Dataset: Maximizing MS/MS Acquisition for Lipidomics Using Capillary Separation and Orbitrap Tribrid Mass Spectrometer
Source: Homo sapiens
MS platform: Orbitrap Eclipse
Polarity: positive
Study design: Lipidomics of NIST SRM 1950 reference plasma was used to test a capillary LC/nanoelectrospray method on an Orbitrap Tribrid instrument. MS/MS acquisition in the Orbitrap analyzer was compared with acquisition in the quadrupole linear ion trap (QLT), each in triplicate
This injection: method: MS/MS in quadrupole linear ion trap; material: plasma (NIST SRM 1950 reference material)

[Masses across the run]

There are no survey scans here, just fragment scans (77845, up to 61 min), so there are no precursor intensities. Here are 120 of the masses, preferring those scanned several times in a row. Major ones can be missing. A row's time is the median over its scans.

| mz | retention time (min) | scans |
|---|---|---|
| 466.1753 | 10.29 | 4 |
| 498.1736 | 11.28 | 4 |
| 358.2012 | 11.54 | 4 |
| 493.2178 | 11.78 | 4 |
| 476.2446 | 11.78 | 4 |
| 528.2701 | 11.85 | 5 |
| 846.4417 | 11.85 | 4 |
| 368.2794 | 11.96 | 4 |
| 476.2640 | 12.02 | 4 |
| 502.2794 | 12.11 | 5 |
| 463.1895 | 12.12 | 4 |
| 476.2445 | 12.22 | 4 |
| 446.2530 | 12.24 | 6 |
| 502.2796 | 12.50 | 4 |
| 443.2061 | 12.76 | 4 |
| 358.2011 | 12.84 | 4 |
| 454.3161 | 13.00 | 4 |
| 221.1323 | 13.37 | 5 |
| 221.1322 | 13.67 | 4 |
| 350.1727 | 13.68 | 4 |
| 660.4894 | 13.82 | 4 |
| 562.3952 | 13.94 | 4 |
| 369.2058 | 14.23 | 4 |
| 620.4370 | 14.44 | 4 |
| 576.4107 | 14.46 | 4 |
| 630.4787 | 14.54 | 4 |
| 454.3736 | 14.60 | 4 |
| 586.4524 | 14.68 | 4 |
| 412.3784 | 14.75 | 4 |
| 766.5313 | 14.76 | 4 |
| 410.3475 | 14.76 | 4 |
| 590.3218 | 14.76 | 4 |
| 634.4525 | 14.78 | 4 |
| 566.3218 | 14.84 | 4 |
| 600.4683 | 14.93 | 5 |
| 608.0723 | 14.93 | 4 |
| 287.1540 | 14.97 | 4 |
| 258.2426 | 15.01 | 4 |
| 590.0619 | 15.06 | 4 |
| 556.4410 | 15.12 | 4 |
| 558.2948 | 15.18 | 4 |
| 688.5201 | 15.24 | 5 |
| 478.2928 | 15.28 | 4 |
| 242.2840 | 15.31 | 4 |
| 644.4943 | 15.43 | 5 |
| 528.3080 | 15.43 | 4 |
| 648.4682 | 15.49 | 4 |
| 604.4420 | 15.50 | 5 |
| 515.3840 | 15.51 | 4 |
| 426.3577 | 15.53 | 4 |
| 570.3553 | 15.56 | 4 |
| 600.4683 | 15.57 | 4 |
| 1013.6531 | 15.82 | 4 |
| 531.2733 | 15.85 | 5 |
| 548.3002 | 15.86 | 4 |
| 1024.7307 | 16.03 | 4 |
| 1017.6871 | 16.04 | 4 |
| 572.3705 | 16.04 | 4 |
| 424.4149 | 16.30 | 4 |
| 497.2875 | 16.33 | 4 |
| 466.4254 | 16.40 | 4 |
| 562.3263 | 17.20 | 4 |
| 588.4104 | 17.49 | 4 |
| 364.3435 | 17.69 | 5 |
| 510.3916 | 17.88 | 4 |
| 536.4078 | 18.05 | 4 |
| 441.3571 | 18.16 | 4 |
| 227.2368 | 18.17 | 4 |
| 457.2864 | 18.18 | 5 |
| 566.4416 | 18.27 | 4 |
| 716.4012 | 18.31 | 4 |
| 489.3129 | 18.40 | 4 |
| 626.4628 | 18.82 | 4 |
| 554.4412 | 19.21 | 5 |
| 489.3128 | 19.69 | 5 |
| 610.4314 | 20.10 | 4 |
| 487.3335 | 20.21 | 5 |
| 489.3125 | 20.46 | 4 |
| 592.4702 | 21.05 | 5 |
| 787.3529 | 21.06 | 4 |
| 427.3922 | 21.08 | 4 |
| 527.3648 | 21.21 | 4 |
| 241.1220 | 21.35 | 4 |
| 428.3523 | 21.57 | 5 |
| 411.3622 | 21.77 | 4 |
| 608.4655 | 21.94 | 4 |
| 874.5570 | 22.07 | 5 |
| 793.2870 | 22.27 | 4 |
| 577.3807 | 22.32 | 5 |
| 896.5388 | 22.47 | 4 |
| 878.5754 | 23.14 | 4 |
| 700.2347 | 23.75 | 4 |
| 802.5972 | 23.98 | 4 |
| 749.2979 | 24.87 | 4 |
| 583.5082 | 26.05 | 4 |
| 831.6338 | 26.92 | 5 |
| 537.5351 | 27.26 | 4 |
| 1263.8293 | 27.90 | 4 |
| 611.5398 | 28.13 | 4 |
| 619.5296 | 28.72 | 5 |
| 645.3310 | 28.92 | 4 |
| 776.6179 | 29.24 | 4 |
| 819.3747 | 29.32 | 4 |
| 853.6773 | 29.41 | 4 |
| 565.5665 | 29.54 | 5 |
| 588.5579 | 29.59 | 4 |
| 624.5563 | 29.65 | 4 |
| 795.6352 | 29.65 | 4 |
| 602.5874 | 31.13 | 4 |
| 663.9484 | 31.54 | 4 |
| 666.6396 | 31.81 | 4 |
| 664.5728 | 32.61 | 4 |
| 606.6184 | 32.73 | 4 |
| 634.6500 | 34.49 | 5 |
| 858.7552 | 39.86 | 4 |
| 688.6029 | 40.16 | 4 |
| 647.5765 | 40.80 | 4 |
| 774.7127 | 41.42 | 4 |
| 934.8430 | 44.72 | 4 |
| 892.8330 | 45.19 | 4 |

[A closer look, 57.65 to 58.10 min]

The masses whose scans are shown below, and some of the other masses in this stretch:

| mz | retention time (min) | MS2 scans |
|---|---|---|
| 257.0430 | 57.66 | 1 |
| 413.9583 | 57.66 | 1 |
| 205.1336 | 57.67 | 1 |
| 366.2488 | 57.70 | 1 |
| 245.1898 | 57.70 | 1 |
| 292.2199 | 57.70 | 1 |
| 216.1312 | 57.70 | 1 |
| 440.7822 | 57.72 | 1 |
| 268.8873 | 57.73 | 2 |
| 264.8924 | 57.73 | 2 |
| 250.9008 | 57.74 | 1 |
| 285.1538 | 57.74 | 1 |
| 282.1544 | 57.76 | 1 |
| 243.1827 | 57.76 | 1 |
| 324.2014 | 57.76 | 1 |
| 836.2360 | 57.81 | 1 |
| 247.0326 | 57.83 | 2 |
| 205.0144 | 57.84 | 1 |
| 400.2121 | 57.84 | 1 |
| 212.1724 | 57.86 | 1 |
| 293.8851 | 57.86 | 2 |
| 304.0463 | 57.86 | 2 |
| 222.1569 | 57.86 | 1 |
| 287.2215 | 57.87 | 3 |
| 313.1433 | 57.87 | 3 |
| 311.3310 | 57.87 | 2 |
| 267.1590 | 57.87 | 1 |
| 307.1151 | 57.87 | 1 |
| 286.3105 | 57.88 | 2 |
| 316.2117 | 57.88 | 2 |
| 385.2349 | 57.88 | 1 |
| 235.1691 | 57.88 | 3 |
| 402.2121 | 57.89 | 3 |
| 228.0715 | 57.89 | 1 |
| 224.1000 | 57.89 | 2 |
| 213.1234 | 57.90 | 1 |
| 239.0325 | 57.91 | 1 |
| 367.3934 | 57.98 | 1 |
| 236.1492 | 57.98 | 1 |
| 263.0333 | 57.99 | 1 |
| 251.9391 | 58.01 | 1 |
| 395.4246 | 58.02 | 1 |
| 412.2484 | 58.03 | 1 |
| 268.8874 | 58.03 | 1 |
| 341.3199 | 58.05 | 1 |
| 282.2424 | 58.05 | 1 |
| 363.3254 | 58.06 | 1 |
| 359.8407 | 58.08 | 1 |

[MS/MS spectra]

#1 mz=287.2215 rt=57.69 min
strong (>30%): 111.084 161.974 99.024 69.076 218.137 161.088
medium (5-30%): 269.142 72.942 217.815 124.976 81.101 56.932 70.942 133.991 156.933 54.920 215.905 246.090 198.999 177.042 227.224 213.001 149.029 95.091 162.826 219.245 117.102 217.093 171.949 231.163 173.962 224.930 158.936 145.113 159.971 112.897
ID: Tentative composition C16H31O4+. Much of the strong signal is not assigned to this ion.

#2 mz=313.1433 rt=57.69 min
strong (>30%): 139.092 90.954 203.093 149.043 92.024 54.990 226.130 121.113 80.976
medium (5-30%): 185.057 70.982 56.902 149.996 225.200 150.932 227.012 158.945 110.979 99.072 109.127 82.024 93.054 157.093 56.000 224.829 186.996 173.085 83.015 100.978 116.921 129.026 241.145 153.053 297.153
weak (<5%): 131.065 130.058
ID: Formula: undetermined. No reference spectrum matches.

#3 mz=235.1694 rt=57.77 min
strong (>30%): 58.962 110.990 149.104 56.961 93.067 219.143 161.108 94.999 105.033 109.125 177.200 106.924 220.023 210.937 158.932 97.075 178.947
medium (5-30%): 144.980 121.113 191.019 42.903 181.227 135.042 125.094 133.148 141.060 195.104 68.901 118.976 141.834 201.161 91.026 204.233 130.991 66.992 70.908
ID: Tentative composition C15H23O2+. Much of the strong signal is not assigned to this ion.

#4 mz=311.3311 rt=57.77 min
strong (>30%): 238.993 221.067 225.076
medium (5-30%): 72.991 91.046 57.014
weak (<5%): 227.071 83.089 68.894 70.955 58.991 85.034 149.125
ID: Likely siloxane background ion. This scan alone may not settle the call. Confidence 0.93.

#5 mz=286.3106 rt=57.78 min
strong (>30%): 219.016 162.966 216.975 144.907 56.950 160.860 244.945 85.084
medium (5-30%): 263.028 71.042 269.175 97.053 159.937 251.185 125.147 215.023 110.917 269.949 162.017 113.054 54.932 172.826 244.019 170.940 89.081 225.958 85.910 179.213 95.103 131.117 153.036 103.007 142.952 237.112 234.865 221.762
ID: Tentative composition C18H40NO+. Much of the strong signal is not assigned to this ion.

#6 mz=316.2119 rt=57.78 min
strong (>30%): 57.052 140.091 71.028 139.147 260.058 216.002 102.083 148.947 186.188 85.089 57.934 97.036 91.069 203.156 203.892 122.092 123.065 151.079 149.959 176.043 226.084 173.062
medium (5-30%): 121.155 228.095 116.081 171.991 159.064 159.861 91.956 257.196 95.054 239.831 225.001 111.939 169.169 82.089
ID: Tentative composition C16H30NO5+. Much of the strong signal is not assigned to this ion.

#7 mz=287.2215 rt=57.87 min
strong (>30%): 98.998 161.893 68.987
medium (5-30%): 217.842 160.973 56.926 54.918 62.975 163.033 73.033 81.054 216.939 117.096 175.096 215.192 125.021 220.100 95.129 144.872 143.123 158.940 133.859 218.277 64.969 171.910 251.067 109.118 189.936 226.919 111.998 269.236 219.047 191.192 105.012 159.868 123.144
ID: Tentative composition C16H31O4+. This scan alone may not settle the call. Much of the strong signal is not assigned to this ion.

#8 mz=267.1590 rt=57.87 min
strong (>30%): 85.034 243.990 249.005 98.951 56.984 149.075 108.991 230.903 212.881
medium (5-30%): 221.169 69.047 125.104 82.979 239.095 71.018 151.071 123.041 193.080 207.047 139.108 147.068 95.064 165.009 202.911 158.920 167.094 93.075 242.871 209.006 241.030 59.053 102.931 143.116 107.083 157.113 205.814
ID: Tentative composition C15H23O4+. Much of the strong signal is not assigned to this ion.

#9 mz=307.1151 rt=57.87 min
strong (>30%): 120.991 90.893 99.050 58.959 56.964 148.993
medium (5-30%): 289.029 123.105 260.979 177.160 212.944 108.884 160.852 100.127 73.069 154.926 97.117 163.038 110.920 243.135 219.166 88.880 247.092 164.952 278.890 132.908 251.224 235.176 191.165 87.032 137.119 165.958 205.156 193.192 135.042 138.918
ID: Tentative composition C14H20NaO6+. This ion alone may not settle the call. Much of the strong signal is not assigned to this ion.

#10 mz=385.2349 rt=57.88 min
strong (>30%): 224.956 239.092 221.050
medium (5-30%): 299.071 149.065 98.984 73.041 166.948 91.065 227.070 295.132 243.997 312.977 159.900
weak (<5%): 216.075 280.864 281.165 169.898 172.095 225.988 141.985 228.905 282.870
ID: Tentative composition C22H34NaO4+. This ion alone may not settle the call. Much of the strong signal is not assigned to this ion.

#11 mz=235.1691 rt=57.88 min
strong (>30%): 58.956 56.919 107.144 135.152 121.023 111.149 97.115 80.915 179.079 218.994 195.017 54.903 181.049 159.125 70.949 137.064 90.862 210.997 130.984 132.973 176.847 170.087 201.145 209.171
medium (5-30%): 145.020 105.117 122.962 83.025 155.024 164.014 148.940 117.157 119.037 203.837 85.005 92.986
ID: Tentative composition C15H23O2+. Much of the strong signal is not assigned to this ion.

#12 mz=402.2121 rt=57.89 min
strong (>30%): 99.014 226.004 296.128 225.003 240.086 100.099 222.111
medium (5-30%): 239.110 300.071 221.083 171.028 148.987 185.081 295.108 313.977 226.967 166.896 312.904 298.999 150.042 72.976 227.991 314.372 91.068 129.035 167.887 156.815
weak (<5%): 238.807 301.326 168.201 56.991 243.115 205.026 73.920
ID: Tentative composition C19H32NO8+. This scan alone may not settle the call. Much of the strong signal is not assigned to this ion.

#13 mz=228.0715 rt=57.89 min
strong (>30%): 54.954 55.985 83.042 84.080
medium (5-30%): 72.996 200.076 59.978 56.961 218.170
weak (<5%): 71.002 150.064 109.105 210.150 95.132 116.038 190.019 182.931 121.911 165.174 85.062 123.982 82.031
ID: Precursor loses CO to 200.076. Formula: undetermined. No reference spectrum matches.

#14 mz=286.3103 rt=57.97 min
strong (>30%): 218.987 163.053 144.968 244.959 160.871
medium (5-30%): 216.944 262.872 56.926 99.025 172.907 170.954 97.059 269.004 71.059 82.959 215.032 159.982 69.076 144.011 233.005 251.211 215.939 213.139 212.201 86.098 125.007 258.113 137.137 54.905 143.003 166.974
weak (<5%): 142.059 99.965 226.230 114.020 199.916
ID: Tentative composition C18H40NO+. Much of the strong signal is not assigned to this ion.

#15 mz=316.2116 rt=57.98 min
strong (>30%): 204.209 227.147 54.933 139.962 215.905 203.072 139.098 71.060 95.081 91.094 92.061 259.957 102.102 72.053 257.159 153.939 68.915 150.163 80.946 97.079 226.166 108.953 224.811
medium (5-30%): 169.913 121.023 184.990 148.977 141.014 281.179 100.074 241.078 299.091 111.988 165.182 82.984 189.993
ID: Formula: undetermined. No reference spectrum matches.

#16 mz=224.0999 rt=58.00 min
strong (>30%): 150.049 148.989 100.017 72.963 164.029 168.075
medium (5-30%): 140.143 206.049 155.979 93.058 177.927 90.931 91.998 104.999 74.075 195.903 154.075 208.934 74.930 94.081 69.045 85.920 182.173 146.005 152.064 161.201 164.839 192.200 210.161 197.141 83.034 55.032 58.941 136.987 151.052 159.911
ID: Formula: undetermined. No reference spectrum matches.

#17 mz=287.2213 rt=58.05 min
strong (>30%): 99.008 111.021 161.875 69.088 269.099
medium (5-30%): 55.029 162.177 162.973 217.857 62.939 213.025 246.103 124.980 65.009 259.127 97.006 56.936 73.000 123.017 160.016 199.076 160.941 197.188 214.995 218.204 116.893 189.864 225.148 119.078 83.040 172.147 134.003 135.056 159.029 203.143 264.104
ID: Formula: undetermined. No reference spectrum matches.

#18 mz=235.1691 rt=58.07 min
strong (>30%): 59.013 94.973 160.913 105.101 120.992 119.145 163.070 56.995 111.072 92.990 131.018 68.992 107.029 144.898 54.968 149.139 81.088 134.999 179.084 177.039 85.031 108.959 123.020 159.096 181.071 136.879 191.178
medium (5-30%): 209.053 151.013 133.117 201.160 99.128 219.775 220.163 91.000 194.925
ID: Tentative composition C15H23O2+. Much of the strong signal is not assigned to this ion.

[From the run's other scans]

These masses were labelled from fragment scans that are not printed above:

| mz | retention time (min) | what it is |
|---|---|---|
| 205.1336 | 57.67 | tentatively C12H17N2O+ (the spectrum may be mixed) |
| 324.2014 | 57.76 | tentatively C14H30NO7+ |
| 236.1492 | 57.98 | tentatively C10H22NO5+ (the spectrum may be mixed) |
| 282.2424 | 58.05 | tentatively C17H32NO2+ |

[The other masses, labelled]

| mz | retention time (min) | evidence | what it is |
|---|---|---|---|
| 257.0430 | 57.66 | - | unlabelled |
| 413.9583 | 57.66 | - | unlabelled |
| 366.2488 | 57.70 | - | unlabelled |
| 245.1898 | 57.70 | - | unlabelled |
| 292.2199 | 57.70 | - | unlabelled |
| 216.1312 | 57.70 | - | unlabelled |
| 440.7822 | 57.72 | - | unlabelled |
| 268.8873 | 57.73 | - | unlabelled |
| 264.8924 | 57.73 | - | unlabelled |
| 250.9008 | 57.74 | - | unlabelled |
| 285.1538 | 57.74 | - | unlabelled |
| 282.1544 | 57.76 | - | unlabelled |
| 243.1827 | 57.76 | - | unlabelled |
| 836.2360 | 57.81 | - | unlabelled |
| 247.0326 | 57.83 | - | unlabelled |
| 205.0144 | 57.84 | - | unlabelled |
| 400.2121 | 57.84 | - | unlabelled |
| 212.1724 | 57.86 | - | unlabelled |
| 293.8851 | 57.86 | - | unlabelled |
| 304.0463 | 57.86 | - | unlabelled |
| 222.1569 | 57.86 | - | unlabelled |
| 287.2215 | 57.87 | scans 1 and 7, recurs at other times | tentatively C16H31O4+ (the spectrum may be mixed) (perhaps background, or a peak's tail) |
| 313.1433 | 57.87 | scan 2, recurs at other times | unlabelled (perhaps background, or a peak's tail) |
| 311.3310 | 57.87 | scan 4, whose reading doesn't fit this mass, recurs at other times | unlabelled (perhaps background, or a peak's tail) |
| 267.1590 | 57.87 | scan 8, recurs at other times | tentatively C15H23O4+ (the spectrum may be mixed) (perhaps background, or a peak's tail) |
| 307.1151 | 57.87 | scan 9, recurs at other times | tentatively C14H20NaO6+ (the spectrum may be mixed) (perhaps background, or a peak's tail) |
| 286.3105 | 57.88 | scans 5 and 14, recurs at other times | tentatively C18H40NO+ (the spectrum may be mixed) (perhaps background, or a peak's tail) |
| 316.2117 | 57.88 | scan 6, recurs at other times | tentatively C16H30NO5+ (the spectrum may be mixed) (perhaps background, or a peak's tail) |
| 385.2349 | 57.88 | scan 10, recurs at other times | tentatively C22H34NaO4+ (the spectrum may be mixed) (perhaps background, or a peak's tail) |
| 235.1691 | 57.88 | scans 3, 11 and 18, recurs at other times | tentatively C15H23O2+ (the spectrum may be mixed) (perhaps background, or a peak's tail) |
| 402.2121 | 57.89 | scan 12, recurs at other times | tentatively C19H32NO8+ (the spectrum may be mixed) (perhaps background, or a peak's tail) |
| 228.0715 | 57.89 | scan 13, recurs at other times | unlabelled (perhaps background, or a peak's tail) |
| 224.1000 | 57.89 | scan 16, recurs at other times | unlabelled (perhaps background, or a peak's tail) |
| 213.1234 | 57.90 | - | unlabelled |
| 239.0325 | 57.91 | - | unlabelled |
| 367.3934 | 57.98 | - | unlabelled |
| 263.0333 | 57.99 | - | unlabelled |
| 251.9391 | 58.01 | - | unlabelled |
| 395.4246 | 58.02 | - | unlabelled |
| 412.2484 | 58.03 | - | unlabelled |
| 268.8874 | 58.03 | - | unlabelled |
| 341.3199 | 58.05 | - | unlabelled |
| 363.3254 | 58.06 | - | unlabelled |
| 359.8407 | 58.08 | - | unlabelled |